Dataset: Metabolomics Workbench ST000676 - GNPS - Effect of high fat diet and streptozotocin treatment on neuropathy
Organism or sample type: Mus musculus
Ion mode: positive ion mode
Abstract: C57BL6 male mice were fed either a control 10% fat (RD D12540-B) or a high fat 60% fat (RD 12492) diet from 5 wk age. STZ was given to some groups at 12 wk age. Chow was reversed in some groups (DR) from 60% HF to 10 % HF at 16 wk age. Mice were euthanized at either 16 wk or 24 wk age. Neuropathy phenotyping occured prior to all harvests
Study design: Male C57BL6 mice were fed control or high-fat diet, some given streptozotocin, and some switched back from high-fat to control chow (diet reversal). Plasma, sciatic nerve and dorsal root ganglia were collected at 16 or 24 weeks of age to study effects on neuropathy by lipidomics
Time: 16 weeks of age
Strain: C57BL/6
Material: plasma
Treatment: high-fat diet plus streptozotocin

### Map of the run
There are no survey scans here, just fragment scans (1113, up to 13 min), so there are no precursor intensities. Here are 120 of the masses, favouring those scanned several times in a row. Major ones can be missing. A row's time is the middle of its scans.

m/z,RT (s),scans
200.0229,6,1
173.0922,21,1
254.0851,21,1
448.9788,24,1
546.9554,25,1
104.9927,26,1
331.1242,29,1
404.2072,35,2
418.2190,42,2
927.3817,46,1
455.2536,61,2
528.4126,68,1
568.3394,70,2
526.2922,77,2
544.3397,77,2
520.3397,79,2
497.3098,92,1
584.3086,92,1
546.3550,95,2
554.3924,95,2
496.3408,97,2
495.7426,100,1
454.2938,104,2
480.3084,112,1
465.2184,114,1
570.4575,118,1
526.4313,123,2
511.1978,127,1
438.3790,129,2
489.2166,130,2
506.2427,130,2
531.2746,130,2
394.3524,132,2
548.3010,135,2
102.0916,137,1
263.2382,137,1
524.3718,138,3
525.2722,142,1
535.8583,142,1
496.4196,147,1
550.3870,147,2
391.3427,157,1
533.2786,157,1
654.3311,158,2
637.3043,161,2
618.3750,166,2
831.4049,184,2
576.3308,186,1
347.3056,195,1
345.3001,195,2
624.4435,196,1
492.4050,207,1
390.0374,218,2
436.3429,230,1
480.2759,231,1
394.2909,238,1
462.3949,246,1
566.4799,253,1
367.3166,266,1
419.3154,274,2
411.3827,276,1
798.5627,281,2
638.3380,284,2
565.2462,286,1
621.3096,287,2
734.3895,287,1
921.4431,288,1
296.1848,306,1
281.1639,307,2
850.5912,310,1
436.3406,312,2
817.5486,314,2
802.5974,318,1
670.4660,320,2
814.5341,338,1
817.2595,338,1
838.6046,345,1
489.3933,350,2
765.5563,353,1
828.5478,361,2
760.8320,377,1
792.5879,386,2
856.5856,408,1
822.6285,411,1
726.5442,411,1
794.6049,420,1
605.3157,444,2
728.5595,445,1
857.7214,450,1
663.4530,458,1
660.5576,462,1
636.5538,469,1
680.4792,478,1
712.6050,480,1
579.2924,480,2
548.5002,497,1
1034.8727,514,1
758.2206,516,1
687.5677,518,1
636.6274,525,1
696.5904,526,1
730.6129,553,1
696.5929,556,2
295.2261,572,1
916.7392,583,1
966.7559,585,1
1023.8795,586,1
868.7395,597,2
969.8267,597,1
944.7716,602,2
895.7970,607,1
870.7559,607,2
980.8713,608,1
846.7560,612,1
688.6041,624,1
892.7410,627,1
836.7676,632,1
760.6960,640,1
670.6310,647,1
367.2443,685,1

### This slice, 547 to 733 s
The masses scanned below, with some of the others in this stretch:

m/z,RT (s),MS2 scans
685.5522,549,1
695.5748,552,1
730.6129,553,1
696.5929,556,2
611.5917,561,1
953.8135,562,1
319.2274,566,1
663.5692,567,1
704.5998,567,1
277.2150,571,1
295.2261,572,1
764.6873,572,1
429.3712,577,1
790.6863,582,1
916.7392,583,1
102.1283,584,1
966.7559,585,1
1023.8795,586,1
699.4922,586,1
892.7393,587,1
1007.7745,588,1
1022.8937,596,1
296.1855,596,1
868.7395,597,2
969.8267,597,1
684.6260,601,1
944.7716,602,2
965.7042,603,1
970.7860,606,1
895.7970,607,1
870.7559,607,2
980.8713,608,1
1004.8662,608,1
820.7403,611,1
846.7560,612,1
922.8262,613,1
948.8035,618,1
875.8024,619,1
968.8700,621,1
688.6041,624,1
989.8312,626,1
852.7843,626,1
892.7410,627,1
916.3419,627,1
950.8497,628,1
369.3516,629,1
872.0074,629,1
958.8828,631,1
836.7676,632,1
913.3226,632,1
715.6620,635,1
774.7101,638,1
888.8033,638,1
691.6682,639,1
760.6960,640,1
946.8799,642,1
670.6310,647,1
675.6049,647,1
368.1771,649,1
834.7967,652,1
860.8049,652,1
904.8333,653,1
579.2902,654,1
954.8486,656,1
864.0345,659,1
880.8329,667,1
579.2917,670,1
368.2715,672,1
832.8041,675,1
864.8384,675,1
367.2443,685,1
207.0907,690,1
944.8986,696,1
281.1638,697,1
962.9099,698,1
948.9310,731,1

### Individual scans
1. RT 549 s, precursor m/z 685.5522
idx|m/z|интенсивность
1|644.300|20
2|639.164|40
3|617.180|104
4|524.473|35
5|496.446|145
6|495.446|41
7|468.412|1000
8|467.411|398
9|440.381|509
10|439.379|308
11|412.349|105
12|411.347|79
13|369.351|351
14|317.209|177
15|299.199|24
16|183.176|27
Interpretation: The ion is C45H74NaO3+. Another ion of the same compound would help confirm this.

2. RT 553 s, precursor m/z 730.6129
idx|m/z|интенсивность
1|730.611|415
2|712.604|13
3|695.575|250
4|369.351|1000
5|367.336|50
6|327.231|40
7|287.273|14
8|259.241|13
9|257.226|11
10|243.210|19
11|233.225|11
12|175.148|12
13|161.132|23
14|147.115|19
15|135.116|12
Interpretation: Likely the lipid CE 22:6;O (C49H76O3, [M+NH4]+).
Peak assignments:
730.611 C49H80NO3+ precursor
695.575 C49H75O2+ (H2O + NH3 lost)
369.351 C27H45+
367.336 C27H43+
327.231 C22H31O2+

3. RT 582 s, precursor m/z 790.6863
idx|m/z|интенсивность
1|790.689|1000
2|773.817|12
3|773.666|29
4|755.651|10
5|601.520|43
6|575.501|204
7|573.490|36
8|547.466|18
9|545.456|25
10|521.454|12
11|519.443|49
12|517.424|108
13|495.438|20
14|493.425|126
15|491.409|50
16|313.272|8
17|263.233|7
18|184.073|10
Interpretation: Ion formula probably C49H92NO6+.
Peak assignments:
790.689 C49H92NO6+ precursor
773.666 C49H89O6+ (NH3 lost)
755.651 C49H87O5+ (H2O + NH3 lost)
601.520 C39H69O4+ (C10H23NO2 lost)
575.501 C37H67O4+
573.490 C37H65O4+
545.456 C35H61O4+
521.454 C33H61O4+
519.443 C33H59O4+
517.424 C33H57O4+
495.438 C31H59O4+
493.425 C31H57O4+
491.409 C31H55O4+

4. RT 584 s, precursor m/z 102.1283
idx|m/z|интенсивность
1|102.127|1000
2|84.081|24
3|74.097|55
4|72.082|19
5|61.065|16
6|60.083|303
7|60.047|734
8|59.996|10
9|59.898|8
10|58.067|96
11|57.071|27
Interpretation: Ion formula probably C6H16N+.

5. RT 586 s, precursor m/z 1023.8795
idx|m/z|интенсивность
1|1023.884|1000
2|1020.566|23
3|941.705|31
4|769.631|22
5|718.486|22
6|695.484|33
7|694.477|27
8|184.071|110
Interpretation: Ion formula probably C61H120N2O7P+. A better scan would help confirm this.

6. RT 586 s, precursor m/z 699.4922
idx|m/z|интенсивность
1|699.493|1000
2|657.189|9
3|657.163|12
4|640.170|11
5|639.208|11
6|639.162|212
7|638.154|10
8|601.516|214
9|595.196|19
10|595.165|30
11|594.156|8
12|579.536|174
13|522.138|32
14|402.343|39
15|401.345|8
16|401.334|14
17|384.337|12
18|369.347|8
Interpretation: Ion formula probably C37H73NaO8P+. A better scan would help confirm this.

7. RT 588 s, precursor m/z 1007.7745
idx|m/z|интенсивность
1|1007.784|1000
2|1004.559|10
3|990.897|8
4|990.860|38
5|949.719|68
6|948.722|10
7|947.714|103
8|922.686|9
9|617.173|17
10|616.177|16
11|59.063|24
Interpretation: Ion formula probably C65H103N2O6+. Another ion of the same compound would help confirm this.
Peak assignments:
1007.784 C65H103N2O6+ precursor
949.719 C62H95NO6+•
948.722 C63H96O6+•
947.714 C63H95O6+ (C2H8N2 lost)
922.686 C60H92NO6+ (C5H11N lost)

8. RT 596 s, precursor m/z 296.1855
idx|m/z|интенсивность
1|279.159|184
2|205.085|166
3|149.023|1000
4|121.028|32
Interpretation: Likely Dibutyl phthalate, CCCCOC(=O)c1ccccc1C(=O)OCCCC or a close isomer (C16H22O4, [M+NH4]+). Class: Benzene and substituted derivatives.
Peak assignments:
279.159 C16H23O4+ (NH3 lost)
149.023 C8H5O3+
Chance of each structure for C16H22O4 [M+NH4]+:
Dibutyl phthalate, CCCCOC(=O)c1ccccc1C(=O)OCCCC, p=0.45
Diisobutyl phthalate, CC(C)COC(=O)c1ccccc1C(=O)OCC(C)C, p=0.03
something else, p=0.52

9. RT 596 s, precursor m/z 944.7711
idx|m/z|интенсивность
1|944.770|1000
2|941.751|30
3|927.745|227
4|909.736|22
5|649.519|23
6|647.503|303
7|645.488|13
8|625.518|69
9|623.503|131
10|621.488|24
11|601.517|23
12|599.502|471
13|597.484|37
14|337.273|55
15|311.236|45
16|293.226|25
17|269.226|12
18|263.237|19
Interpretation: Lipid: TG 58:10 (C61H98O6, [M+NH4]+). Only the total of carbons and double bonds is known.
Peak assignments:
944.770 C61H102NO6+ precursor
927.745 C61H99O6+ (NH3 lost)
909.736 C61H97O5+ (H2O + NH3 lost)
649.519 C43H69O4+
647.503 C43H67O4+
625.518 C41H69O4+
623.503 C41H67O4+
621.488 C41H65O4+
601.517 C39H69O4+
599.502 C39H67O4+
597.484 C39H65O4+
337.273 C21H37O3+
311.236 C22H31O+
293.226 C22H29+
263.237 C18H31O+

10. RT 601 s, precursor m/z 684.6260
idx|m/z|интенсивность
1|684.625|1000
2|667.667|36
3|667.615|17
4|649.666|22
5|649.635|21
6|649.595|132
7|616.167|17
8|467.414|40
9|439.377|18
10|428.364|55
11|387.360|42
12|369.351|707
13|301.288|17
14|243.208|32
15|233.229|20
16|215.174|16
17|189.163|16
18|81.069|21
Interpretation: Likely formula C45H78O3 ([M+NH4]+, ion C45H82NO3+). Class: Steroids and steroid derivatives.
Peak assignments:
684.625 C45H82NO3+ precursor
649.595 C45H77O2+ (H2O + NH3 lost)
387.360 C27H47O+
369.351 C27H45+

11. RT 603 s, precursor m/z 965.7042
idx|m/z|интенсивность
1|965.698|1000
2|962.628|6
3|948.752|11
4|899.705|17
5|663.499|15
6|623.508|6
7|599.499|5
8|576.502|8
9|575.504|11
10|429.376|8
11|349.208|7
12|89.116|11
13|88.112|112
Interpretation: Appears at about the same time as scan 9, and together they fit one molecule, C61H98O6, as [M+NH4]+ there and [M+K]+ here. That would make the ion C61H98KO6+.

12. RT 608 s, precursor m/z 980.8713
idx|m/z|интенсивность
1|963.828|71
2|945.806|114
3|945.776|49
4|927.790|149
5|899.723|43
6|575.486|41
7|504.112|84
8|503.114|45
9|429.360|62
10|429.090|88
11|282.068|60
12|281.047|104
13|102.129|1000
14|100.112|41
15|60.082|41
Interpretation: Ion formula probably C63H114NO6+. A better scan would help confirm this.

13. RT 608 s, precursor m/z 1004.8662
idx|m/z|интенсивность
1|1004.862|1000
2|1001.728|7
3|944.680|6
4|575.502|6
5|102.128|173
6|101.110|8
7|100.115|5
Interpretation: Ion formula probably C63H115NNaO6+. Another ion of the same compound would help confirm this.
Peak assignments:
1004.862 C63H115NNaO6+ precursor
102.128 C6H16N+

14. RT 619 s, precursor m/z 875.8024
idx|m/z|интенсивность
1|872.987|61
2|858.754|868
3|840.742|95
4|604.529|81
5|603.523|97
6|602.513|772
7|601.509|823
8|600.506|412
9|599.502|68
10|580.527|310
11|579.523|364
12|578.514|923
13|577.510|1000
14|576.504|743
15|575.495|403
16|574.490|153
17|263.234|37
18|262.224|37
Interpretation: Ion formula probably C56H107O6+. Another ion of the same compound would help confirm this.

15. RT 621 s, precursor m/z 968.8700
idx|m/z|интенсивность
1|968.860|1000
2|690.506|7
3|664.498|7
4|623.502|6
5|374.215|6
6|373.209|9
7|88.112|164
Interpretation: Ion formula probably C62H114NO6+. A better scan would help confirm this.

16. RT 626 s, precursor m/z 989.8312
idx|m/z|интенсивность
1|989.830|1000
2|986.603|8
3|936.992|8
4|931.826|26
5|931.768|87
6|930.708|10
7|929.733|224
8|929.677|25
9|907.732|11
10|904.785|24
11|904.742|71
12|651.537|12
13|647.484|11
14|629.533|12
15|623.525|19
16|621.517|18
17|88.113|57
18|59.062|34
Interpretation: Ion formula probably C63H109N2O6+. Another ion of the same compound would help confirm this.

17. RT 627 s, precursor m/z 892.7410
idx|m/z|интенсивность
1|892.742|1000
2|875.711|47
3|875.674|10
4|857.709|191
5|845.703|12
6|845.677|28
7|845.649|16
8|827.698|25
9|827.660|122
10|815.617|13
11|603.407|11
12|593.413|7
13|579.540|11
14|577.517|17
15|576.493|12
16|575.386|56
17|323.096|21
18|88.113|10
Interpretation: Ion formula probably C57H98NO6+. The call may need more than this one scan.

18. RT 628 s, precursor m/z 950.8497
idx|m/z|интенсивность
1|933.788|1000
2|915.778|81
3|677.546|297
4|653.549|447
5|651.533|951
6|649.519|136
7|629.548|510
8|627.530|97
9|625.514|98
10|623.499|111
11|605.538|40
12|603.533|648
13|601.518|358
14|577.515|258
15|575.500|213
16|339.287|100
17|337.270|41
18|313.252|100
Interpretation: Ion formula probably C62H112NO5+. Another ion of the same compound would help confirm this.
Peak assignments:
653.549 C43H73O4+
651.533 C43H71O4+
629.548 C41H73O4+
627.530 C41H71O4+
625.514 C41H69O4+
623.499 C41H67O4+
603.533 C39H71O4+
601.518 C39H69O4+
577.515 C37H69O4+
575.500 C37H67O4+
339.287 C21H39O3+
313.252 C22H33O+

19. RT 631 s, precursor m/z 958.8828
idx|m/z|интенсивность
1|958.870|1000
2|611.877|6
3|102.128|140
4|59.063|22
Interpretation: Ion formula probably C61H116NO6+.

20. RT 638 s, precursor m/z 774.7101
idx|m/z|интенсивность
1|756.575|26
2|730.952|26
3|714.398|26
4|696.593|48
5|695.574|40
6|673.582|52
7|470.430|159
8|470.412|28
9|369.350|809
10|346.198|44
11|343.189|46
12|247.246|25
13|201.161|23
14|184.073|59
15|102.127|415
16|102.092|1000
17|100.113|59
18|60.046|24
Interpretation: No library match. No confident formula. By mass alone: 102.127 C6H16N+, 102.092 C5H12NO+.

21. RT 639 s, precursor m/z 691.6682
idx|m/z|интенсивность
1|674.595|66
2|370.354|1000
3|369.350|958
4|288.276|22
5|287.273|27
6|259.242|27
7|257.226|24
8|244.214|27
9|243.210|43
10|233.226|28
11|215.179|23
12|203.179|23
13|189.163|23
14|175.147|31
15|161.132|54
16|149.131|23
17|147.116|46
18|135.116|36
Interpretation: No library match. Formula candidates: C44H87N2O3+ 0.10. By mass alone: 161.132 C12H17+.

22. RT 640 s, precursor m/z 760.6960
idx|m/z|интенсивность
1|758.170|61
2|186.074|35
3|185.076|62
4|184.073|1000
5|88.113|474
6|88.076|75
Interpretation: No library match. No confident formula. By mass alone: 88.113 C5H14N+, 88.076 C4H10NO+.

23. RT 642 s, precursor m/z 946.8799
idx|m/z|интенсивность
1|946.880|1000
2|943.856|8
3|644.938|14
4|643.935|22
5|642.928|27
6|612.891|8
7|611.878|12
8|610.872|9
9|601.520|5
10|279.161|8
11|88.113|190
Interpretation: Ion formula probably C60H116NO6+. A better scan would help confirm this.

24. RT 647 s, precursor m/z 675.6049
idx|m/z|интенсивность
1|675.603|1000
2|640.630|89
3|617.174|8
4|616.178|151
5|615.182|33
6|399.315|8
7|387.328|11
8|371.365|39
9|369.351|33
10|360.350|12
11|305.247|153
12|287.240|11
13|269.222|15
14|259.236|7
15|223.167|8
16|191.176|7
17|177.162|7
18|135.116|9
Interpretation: Ion formula probably C47H79O2+. Another ion of the same compound would help confirm this.

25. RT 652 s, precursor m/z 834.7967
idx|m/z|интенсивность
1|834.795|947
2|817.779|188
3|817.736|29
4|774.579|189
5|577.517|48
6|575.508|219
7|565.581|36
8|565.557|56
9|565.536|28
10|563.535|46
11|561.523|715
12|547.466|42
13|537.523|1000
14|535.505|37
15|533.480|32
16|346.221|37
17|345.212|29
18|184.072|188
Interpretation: Ion formula probably C53H104NO5+.
Peak assignments:
834.795 C53H104NO5+ precursor
577.517 C37H69O4+
565.557 C37H73O3+
563.535 C37H71O3+
561.523 C37H69O3+
537.523 C35H69O3+

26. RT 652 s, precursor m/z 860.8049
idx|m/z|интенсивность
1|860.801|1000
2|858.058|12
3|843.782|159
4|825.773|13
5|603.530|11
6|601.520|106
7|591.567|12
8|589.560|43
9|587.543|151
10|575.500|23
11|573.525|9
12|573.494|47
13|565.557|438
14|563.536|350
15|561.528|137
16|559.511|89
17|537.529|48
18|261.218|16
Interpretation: The ion is C55H106NO5+. Class: Glycerolipids.
Peak assignments:
860.801 C55H106NO5+ precursor
843.782 C55H103O5+ (NH3 lost)
575.500 C37H67O4+
565.557 C37H73O3+
563.536 C37H71O3+
559.511 C37H67O3+

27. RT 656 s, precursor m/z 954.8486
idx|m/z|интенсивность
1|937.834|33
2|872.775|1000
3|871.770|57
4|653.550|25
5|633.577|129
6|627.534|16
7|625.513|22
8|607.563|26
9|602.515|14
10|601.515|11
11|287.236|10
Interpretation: Ion formula probably C61H112NO6+. Class: Glycerolipids.
Peak assignments:
872.775 C55H102NO6+ (C6H10 lost)
871.770 C56H103O6+ (C5H9N lost)
633.577 C41H77O4+

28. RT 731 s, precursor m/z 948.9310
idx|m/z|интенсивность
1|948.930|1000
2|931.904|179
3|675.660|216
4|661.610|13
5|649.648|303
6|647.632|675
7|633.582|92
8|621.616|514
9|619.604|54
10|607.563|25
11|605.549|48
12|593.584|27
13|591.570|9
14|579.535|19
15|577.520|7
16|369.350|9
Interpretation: Ion formula probably C61H122NO5+.
Peak assignments:
948.930 C61H122NO5+ precursor
931.904 C61H119O5+ (NH3 lost)
675.660 C45H87O3+
649.648 C43H85O3+
647.632 C43H83O3+
621.616 C41H81O3+
619.604 C41H79O3+

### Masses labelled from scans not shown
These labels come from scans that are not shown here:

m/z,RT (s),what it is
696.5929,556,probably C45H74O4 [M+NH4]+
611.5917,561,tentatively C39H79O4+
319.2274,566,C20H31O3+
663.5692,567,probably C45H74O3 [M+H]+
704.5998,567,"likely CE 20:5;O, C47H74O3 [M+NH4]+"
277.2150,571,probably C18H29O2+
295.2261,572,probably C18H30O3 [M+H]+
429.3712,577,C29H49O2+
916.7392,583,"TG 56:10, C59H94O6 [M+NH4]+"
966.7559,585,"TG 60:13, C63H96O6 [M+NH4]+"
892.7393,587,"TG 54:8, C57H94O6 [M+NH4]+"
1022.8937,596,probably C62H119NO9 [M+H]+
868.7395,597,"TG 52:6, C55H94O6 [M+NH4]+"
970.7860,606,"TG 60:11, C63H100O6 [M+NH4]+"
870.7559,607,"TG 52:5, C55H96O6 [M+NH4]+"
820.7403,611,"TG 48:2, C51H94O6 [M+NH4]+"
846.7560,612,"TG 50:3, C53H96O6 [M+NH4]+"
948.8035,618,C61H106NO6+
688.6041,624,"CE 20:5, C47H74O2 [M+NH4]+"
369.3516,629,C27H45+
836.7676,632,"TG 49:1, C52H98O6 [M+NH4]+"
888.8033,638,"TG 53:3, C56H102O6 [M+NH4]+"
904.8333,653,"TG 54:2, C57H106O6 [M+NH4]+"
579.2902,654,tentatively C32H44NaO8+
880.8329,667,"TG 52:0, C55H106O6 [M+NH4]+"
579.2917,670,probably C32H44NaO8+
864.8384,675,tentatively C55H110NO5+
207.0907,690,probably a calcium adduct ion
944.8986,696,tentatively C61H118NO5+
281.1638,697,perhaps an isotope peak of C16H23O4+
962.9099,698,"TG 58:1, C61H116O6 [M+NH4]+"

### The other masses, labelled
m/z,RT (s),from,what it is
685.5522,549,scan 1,probably C45H74NaO3+
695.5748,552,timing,probably [M+H-H2O]+ of the molecule that gives 730.6129 (likely CE 22:6;O)
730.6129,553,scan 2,"likely CE 22:6;O, C49H76O3 [M+NH4]+"
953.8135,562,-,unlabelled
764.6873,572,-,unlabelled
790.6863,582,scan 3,tentatively C49H92NO6+
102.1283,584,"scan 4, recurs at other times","tentatively C6H16N+ (perhaps background, or a peak's tail)"
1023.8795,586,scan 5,tentatively C61H120N2O7P+
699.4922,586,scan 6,tentatively C37H73NaO8P+
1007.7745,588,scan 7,tentatively C65H103N2O6+
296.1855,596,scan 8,"likely Dibutyl phthalate or an isomer, C16H22O4 [M+NH4]+, usually a lab contaminant"
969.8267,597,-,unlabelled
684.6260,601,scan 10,probably C45H78O3 [M+NH4]+
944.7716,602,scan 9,"TG 58:10, C61H98O6 [M+NH4]+"
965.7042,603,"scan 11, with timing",probably [M+K]+ of the molecule that gives 944.7716 (TG 58:10)
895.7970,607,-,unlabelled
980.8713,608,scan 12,tentatively C63H114NO6+
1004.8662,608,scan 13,tentatively C63H115NNaO6+
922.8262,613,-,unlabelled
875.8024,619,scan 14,tentatively C56H107O6+
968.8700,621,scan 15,tentatively C62H114NO6+
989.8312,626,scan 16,tentatively C63H109N2O6+
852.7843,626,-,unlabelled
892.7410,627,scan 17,tentatively C57H98NO6+
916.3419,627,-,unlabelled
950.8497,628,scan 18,tentatively C62H112NO5+
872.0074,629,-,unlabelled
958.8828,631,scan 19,tentatively C61H116NO6+
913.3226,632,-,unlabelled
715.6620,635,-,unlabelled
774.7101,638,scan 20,unlabelled
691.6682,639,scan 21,unlabelled
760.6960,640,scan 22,unlabelled
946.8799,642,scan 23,tentatively C60H116NO6+
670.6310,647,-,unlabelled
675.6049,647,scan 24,tentatively C47H79O2+
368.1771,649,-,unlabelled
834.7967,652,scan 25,tentatively C53H104NO5+
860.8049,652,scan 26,C55H106NO5+
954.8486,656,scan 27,tentatively C61H112NO6+
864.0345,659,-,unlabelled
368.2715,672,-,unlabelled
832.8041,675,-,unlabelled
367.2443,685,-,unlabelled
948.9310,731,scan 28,tentatively C61H122NO5+

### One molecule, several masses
- At 553 s, 2 masses probably come from one molecule, likely CE 22:6;O (C49H76O3): 730.6129 [M+NH4]+ and 695.5748 [M+H-H2O]+.
- At 602 s, 2 masses probably come from one molecule, TG 58:10 (C61H98O6): 944.7716 [M+NH4]+ and 965.7042 [M+K]+.